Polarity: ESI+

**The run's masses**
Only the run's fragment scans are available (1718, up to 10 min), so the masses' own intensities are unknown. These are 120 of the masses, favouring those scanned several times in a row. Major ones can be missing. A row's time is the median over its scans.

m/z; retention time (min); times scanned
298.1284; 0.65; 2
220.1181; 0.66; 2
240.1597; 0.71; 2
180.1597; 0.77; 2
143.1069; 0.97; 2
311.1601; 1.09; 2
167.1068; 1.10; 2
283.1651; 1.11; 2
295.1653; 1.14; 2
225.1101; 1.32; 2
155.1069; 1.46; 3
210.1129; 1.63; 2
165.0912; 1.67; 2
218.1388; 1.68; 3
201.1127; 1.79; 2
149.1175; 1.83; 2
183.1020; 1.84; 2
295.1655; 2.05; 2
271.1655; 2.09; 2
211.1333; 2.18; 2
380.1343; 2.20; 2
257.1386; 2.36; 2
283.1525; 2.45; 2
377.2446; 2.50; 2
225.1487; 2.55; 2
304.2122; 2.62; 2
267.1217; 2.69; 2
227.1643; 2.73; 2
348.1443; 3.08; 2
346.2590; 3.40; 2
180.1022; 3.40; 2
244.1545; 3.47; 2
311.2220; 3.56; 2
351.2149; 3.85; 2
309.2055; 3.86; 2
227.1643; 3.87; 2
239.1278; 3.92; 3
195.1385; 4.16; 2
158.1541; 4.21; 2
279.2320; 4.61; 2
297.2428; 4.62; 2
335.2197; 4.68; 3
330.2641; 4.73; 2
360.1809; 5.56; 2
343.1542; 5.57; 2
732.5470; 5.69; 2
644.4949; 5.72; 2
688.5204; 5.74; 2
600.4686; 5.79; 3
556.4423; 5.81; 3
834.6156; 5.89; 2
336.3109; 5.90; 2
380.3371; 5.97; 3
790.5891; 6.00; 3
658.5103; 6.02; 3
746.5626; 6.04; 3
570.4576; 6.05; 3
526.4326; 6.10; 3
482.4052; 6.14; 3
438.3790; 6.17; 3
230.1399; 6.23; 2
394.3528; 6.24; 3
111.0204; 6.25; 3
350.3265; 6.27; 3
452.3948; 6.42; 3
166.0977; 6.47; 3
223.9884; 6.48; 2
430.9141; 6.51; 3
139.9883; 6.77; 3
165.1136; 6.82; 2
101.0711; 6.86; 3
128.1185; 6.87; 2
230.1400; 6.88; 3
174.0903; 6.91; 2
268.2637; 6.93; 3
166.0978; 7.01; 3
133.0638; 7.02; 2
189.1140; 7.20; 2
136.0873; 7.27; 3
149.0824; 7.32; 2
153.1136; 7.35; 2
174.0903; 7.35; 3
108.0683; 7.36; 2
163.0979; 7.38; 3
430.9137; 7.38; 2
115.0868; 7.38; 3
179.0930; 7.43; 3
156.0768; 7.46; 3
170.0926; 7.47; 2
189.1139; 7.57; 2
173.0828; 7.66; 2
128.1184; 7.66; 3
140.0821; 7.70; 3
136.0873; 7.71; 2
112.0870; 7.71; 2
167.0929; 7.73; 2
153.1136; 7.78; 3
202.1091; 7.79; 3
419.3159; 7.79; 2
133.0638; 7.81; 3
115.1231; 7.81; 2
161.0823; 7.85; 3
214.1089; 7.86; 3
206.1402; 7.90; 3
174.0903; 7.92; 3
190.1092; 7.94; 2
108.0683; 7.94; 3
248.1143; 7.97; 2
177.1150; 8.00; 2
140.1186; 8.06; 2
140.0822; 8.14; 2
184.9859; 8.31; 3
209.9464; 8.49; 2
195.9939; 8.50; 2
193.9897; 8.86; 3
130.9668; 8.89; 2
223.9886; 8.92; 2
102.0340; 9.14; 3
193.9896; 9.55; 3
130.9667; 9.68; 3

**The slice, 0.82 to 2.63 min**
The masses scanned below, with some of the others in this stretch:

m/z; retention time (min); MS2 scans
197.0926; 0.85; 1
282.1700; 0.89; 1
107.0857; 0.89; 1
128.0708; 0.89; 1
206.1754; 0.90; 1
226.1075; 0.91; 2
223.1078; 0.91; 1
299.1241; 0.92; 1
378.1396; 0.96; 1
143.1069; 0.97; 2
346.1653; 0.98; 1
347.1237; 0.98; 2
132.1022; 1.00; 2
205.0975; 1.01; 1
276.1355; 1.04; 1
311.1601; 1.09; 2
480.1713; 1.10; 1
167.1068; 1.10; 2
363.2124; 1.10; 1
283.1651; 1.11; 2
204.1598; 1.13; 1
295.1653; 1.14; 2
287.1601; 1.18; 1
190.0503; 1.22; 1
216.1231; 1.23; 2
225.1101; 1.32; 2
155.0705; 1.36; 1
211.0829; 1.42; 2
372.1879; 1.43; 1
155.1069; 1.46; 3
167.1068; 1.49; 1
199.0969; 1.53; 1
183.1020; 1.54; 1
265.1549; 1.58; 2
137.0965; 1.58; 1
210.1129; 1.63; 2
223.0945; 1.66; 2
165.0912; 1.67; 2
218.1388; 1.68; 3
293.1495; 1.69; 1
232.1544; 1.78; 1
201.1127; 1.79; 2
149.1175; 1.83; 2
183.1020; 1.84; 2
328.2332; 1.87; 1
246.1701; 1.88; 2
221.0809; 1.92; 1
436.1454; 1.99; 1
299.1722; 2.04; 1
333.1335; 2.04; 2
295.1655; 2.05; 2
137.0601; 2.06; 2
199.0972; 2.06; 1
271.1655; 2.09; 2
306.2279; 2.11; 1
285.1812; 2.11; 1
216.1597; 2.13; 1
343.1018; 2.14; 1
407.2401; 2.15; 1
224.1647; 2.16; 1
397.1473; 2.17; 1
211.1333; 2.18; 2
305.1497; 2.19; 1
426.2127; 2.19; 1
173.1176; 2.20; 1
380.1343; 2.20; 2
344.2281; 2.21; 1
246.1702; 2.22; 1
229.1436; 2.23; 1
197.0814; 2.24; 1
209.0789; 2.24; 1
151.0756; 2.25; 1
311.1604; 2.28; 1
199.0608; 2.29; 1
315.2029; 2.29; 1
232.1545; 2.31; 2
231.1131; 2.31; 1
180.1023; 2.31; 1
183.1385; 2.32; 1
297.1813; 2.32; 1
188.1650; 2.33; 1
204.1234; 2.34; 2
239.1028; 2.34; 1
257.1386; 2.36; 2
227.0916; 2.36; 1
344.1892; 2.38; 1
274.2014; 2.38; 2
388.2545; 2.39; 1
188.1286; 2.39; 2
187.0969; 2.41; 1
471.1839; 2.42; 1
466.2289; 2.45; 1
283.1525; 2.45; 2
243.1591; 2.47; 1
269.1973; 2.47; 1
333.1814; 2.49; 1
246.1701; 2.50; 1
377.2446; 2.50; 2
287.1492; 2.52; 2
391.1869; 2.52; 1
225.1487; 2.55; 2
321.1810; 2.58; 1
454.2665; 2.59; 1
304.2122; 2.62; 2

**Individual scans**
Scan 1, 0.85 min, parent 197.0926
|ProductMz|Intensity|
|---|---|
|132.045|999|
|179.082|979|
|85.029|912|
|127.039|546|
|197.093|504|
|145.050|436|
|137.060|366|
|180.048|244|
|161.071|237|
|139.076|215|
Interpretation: Formula only (level 4): C9H12N2O3, [M+H]+.

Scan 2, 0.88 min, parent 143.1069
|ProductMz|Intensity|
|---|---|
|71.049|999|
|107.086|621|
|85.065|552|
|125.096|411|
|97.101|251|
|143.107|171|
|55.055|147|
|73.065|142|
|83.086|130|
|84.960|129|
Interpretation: The ion is C8H15O2+.

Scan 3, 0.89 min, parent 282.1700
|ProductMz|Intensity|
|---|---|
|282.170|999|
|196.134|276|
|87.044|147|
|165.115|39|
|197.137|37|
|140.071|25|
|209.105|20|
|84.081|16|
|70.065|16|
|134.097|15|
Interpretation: The ion is C15H24NO4+.

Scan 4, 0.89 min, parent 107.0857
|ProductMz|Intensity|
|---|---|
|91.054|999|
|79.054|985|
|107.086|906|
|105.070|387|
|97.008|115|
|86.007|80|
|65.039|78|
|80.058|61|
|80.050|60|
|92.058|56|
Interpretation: The ion is C8H11+.
Candidates for C8H12O [M+H-H2O]+, with the chance of each:
- 2,5-dimethylcyclohexa-2,4-dien-1-ol, CC1=CC=C(C)C(O)C1, p=0.07
- 1,5-dimethylcyclohexa-2,4-dien-1-ol, CC1=CC=CC(C)(O)C1, p=0.06
- 1,4-dimethylcyclohexa-2,4-dien-1-ol, CC1=CCC(C)(O)C=C1, p=0.05
- not listed, p=0.82

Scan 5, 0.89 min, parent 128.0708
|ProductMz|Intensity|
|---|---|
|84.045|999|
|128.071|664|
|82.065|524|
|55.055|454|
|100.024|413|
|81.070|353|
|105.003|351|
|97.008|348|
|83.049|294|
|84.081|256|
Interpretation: The ion is C6H10NO2+.

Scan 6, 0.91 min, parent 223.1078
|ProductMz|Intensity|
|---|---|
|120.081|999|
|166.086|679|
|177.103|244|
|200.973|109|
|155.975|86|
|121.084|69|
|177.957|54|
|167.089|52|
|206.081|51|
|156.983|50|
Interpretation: Level 3: C11H14N2O3 | [M+H]+ | Glycyl-L-phenylalanine or isomer | NCC(=O)NC(Cc1ccccc1)C(=O)O. Class: Organic acids and derivatives > Carboxylic acids and derivatives.

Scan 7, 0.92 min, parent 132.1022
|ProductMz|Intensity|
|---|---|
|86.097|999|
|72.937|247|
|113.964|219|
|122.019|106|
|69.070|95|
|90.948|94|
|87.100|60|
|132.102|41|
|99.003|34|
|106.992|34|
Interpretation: Likely formula C6H13NO2 ([M+H]+, ion C6H14NO2+). Likely class: Carboxylic acids and derivatives.
Candidates for C6H13NO2 [M+H]+, with the chance of each:
- Leucine, CC(C)CC(N)C(=O)O, p=0.23
- Isoleucine, CCC(C)C(N)C(=O)O, p=0.12
- Norleucine, CCCCC(N)C(=O)O, p=0.05
- not listed, p=0.60

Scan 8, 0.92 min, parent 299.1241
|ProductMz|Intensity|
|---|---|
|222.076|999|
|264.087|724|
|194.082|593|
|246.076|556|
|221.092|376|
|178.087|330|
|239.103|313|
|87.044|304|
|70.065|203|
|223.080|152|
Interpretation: The ion is C13H19N2O6+.

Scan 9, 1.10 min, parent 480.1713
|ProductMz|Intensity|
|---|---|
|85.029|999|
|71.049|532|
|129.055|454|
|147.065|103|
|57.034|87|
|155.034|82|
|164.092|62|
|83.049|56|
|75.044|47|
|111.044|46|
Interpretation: Likely formula C19H26O13 ([M+NH4]+, ion C19H30NO13+). Likely class: Organooxygen compounds.

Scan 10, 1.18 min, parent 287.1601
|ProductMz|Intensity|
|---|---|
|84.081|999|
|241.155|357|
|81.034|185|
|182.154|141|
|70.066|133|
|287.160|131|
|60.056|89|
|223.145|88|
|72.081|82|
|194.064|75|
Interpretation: The ion is C13H23N2O5+.

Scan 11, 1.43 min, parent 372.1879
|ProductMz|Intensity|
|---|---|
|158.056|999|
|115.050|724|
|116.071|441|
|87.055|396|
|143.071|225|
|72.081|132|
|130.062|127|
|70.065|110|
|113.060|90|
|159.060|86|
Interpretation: By mass alone: 143.071 C7H11O3+, 116.071 C5H10NO2+, 115.050 C4H7N2O2+, 87.055 C3H7N2O+, 72.081 C4H10N+.

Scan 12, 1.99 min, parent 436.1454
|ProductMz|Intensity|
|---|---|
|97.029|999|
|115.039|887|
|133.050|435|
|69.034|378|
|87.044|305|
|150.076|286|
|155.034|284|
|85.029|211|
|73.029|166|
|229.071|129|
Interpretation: The ion is C17H26NO12+.

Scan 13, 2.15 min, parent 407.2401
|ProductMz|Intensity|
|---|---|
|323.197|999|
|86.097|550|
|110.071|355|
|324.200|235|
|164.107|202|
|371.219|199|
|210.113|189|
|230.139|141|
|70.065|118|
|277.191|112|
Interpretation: Precursor loses 2 H2O to 371.219. Tentative composition C19H31N6O4+.

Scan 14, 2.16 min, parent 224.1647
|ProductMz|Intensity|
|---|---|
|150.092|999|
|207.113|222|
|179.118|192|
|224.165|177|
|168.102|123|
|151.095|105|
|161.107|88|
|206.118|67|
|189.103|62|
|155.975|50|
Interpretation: Likely formula C13H21NO2 ([M+H]+, ion C13H22NO2+).
Candidates for C13H21NO2 [M+H]+, with the chance of each:
- 4-[2-(tert-butylamino)-1-hydroxyethyl]-2-methylphenol, Cc1cc(C(O)CNC(C)(C)C)ccc1O, p=0.44
- not listed, p=0.56

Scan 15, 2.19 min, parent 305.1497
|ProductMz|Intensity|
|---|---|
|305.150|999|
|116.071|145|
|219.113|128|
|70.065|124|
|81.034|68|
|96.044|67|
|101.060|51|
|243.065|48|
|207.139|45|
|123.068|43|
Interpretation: Likely formula C16H20N2O4 ([M+H]+, ion C16H21N2O4+).

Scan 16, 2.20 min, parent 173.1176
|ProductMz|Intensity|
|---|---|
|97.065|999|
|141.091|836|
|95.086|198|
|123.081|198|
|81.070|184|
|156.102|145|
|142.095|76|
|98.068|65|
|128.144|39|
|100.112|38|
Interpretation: Likely formula C9H16O3 ([M+H]+, ion C9H17O3+).
Candidates for C9H16O3 [M+H]+, with the chance of each:
- methyl 3-(oxan-3-yl)propanoate, COC(=O)CCC1CCCOC1, p=0.11
- not listed, p=0.89

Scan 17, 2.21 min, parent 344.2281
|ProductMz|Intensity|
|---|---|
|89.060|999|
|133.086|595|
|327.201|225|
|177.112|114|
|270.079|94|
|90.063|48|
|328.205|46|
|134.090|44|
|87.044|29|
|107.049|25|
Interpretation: [M+NH4]+ of C14H30O8: heptaethylene glycol, OCCOCCOCCOCCOCCOCCOCCO. Likely class: Organooxygen compounds.
Candidates for C14H30O8 [M+NH4]+, with the chance of each:
- heptaethylene glycol, OCCOCCOCCOCCOCCOCCOCCO, p=0.96
- not listed, p=0.04

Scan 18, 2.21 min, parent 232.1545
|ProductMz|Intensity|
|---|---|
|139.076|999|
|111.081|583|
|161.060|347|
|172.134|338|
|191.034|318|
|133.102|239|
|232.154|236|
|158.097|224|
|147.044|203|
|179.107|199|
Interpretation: The ion is C11H22NO4+.

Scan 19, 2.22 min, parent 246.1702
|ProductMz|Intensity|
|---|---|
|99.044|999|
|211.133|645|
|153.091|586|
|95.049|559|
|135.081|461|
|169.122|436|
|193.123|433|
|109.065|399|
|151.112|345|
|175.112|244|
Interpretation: The ion is C12H24NO4+.

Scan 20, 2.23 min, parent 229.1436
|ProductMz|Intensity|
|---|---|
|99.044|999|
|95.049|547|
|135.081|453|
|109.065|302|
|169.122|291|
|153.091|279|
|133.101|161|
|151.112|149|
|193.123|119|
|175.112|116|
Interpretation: Likely formula C12H20O4 ([M+H]+, ion C12H21O4+).

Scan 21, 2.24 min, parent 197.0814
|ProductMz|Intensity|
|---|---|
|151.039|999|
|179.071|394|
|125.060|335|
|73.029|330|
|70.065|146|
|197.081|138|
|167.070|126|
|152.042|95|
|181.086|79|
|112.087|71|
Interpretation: The ion is best explained as C10H13O4+.

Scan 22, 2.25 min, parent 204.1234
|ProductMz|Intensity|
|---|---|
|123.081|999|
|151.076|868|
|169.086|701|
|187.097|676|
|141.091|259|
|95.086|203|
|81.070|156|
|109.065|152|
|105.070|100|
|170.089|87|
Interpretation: The ion is C9H18NO4+.

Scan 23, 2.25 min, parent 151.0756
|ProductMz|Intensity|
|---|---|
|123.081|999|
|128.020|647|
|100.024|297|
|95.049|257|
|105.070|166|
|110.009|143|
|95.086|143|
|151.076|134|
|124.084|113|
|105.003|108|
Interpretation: The ion is C9H11O2+.

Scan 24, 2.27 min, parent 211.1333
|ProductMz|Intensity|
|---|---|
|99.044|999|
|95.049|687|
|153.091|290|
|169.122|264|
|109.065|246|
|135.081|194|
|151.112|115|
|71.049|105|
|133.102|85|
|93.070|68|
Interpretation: Elutes with scan 20, and the two masses fit one molecule, C12H20O4, as [M+H]+ there and [M+H-H2O]+ here. The ion is then C12H19O3+.

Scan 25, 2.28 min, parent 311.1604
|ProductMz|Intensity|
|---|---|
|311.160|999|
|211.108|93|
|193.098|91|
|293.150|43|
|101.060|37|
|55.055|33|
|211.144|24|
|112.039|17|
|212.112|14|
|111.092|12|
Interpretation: Tentative composition C15H23N2O5+.
Candidates for C15H22N2O5 [M+H]+, with the chance of each:
- 5-[[3-(4-carboxybutoxy)-2-pyridinyl]amino]pentanoic acid, O=C(O)CCCCNc1ncccc1OCCCCC(=O)O, p=0.31
- O=C(O)CCCCN(CCCCC(=O)O)c1ncccc1O (in silico), p=0.03
- not listed, p=0.66

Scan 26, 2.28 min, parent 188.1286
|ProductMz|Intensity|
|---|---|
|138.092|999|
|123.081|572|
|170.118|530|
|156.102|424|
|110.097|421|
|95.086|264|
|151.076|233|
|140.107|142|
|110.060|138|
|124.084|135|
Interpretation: Likely formula C9H17NO3 ([M+H]+, ion C9H18NO3+).

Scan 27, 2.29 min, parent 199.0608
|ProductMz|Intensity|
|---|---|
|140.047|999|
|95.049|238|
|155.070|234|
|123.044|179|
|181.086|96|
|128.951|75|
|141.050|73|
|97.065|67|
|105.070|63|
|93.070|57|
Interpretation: Likely formula C9H10O5 ([M+H]+, ion C9H11O5+). Likely class: Benzene and substituted derivatives.

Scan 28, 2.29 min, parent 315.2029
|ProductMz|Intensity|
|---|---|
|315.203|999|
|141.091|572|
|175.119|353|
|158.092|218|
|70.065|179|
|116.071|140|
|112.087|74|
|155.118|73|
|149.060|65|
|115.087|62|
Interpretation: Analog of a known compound (CCCC=CC(=O)NC(CCCNC(=N)N)C(=O)O); mass difference +44.0262, +C2H4O. (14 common, 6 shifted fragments) Formula C14H26N4O4, [M+H]+. The link is tentative.

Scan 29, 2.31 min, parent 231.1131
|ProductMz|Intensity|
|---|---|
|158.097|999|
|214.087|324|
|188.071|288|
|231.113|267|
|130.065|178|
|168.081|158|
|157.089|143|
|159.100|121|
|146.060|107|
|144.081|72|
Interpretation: Putatively Tetrahydroharman-3-carboxylic acid (C13H14N2O2, [M+H]+): c12c([nH]c3ccccc13)C(C)NC(C(=O)O)C2. (Alkaloids and derivatives > Harmala alkaloids)

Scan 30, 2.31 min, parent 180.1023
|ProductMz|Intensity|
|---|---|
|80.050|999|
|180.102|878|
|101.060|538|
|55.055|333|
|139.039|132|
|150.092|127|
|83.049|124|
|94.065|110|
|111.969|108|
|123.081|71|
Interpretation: The ion is C10H14NO2+.

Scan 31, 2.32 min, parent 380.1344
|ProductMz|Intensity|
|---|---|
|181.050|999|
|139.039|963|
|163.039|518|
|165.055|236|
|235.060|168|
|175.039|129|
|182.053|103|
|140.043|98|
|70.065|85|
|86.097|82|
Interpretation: Likely formula C18H18O8 ([M+NH4]+, ion C18H22NO8+).

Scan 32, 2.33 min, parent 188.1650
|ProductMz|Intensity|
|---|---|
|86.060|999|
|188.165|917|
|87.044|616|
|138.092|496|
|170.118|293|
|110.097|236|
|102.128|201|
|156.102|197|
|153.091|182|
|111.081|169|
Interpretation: Likely formula C10H21NO2 ([M+H]+, ion C10H22NO2+).
Candidates for C10H21NO2 [M+H]+, with the chance of each:
- 4-(hexylamino)butanoic acid, CCCCCCNCCCC(=O)O, p=0.15
- not listed, p=0.85

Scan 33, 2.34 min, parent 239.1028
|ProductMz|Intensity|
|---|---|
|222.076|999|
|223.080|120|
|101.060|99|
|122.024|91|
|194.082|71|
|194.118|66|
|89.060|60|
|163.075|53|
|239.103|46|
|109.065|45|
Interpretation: The ion is C11H15N2O4+.

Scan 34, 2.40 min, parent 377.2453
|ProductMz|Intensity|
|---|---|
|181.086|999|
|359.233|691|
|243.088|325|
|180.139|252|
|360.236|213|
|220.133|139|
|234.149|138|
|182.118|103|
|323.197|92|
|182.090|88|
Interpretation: Tentative composition C21H33N2O4+. This scan alone may not settle the call.

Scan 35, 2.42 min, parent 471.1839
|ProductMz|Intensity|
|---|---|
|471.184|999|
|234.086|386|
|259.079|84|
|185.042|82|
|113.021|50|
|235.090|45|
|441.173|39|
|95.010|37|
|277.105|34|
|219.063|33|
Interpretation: Likely formula C20H32O11 ([M+Na]+, ion C20H32NaO11+). Likely class: Benzene and substituted derivatives.
Candidates for C20H32O11 [M+Na]+, with the chance of each:
- COc1cc(CCCO)cc(OC)c1OC(CO)COC1OC(CO)C(O)C(O)C1O (in silico), p=0.19
- COc1cc(OC(CO)COC2OC(CO)C(O)C(O)C2O)c(OC)cc1CCCO, p=0.13
- not listed, p=0.68

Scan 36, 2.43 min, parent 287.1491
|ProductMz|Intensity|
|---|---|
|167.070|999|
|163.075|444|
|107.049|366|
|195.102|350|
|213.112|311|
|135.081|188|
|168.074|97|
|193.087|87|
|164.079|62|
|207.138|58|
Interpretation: Likely formula C14H22O6 ([M+H]+, ion C14H23O6+).
Candidates for C14H22O6 [M+H]+, with the chance of each:
- COc1cc(CCCO)cc(OC)c1OC(CO)CO, p=0.14
- not listed, p=0.86

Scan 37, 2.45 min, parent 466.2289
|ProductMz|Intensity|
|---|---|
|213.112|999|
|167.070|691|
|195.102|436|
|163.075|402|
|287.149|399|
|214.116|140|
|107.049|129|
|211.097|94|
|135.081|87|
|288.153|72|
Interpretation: Comes out with scan 35, and together they fit one molecule, C20H32O11, as [M+Na]+ there and [M+NH4]+ here. The ion is then C20H36NO11+.
Candidates for C20H32O11 [M+NH4]+, with the chance of each:
- COc1cc(CCCO)cc(OC)c1OC(CO)COC1OC(CO)C(O)C(O)C1O (in silico), p=0.14
- COc1cc(OC(CO)COC2OC(CO)C(O)C(O)C2O)c(OC)cc1CCCO, p=0.06
- not listed, p=0.80

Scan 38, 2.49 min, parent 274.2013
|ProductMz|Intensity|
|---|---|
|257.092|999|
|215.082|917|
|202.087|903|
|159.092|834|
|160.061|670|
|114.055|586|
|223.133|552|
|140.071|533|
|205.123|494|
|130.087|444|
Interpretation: The ion is C14H28NO4+. This scan alone may not settle the call. Some main peaks are unassigned, so the spectrum may be mixed.

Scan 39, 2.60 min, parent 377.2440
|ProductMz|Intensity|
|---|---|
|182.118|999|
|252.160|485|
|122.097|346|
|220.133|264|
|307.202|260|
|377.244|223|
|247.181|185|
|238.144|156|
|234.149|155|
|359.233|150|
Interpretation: Likely formula C21H32N2O4 ([M+H]+, ion C21H33N2O4+).

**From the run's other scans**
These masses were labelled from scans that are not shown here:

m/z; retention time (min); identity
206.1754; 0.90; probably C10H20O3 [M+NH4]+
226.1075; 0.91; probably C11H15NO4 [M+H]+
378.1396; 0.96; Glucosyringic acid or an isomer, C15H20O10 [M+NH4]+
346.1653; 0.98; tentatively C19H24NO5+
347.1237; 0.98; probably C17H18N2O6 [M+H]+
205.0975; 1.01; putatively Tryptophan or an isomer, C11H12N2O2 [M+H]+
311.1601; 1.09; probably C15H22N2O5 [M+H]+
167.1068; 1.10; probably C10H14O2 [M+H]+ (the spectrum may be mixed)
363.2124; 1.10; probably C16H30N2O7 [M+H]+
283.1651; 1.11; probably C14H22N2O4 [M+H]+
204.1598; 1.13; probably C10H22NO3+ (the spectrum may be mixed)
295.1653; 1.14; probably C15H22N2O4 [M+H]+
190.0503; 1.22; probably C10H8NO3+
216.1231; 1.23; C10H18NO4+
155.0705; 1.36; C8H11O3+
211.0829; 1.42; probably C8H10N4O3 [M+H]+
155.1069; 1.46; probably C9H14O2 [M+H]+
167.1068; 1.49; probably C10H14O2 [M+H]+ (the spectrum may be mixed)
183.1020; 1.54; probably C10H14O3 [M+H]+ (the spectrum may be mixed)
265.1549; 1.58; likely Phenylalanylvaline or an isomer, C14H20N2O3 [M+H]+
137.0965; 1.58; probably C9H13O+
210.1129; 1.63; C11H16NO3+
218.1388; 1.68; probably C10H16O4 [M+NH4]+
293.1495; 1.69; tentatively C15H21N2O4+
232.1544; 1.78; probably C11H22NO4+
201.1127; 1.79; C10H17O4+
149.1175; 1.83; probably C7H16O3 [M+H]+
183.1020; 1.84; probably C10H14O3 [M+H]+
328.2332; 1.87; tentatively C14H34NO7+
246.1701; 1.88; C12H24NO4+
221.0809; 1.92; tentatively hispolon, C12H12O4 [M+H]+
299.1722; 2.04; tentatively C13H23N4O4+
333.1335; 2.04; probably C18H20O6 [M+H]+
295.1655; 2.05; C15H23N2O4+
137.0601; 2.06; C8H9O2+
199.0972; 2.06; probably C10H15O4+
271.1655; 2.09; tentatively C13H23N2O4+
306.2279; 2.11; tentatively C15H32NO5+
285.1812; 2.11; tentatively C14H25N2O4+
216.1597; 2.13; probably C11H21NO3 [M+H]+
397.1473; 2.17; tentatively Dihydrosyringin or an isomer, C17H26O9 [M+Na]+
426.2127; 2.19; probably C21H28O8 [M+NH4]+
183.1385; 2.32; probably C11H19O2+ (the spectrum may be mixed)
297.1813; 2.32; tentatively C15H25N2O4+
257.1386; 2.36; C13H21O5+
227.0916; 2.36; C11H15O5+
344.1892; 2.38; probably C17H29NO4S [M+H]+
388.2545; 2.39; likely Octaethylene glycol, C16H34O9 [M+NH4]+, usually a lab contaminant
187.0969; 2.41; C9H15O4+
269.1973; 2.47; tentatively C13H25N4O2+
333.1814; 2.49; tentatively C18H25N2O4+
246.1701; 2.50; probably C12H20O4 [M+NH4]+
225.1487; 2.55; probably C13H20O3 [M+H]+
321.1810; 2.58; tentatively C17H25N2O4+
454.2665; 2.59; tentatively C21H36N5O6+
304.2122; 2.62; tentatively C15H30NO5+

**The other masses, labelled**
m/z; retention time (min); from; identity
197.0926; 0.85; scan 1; probably C9H12N2O3 [M+H]+
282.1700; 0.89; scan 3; C15H24NO4+
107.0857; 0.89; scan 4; C8H11+
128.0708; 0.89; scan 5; C6H10NO2+
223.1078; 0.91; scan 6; tentatively Glycyl-L-phenylalanine or an isomer, C11H14N2O3 [M+H]+
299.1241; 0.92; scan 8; C13H19N2O6+
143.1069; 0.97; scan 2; C8H15O2+
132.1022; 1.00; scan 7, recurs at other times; probably C6H13NO2 [M+H]+ (perhaps background, or a peak's tail)
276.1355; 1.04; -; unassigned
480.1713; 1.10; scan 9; probably C19H26O13 [M+NH4]+
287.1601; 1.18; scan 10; C13H23N2O5+
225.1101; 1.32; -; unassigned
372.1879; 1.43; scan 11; unassigned
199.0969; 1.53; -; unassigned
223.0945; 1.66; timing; probably [M+Na]+ of the molecule that gives 218.1388 (C10H16O4)
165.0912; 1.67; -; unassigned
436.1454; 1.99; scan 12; C17H26NO12+
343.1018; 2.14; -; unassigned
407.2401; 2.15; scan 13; tentatively C19H31N6O4+
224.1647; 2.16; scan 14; probably C13H21NO2 [M+H]+
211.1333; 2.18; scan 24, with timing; probably [M+H-H2O]+ of the molecule that gives 229.1436 (C12H20O4)
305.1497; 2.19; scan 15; probably C16H20N2O4 [M+H]+
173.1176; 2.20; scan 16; probably C9H16O3 [M+H]+
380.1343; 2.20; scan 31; probably C18H18O8 [M+NH4]+
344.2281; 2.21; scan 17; heptaethylene glycol, C14H30O8 [M+NH4]+, usually a lab contaminant
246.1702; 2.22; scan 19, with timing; probably [M+NH4]+ of the molecule that gives 229.1436 (C12H20O4)
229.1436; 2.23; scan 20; probably C12H20O4 [M+H]+
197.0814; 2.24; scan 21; C10H13O4+
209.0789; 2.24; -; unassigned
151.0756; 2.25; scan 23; C9H11O2+
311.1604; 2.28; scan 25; tentatively C15H23N2O5+
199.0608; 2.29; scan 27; probably C9H10O5 [M+H]+
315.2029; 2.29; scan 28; probably C14H26N4O4 [M+H]+
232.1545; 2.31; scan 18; C11H22NO4+
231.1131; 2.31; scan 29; putatively Tetrahydroharman-3-carboxylic acid, C13H14N2O2 [M+H]+
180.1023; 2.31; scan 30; C10H14NO2+
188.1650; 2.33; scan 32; probably C10H21NO2 [M+H]+
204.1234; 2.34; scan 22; C9H18NO4+
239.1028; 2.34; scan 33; C11H15N2O4+
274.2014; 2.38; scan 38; probably C14H28NO4+ (the spectrum may be mixed)
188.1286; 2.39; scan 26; probably C9H17NO3 [M+H]+
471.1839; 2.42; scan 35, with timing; probably [M+Na]+ of the molecule that gives 466.2289 (C20H32O11)
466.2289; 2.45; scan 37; probably C20H32O11 [M+NH4]+
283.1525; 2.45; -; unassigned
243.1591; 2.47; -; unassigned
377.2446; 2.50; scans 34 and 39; probably C21H32N2O4 [M+H]+
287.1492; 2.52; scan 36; probably C14H22O6 [M+H]+
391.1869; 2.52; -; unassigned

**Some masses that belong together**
- At 1.68 min, 2 masses probably come from one molecule, C10H16O4: 218.1388 [M+NH4]+ and 223.0945 [M+Na]+.
- At 2.23 min, 3 masses probably come from one molecule, C12H20O4: 229.1436 [M+H]+, 246.1702 [M+NH4]+ and 211.1333 [M+H-H2O]+.
- At 2.45 min, 2 masses probably come from one molecule, C20H32O11: 466.2289 [M+NH4]+ and 471.1839 [M+Na]+.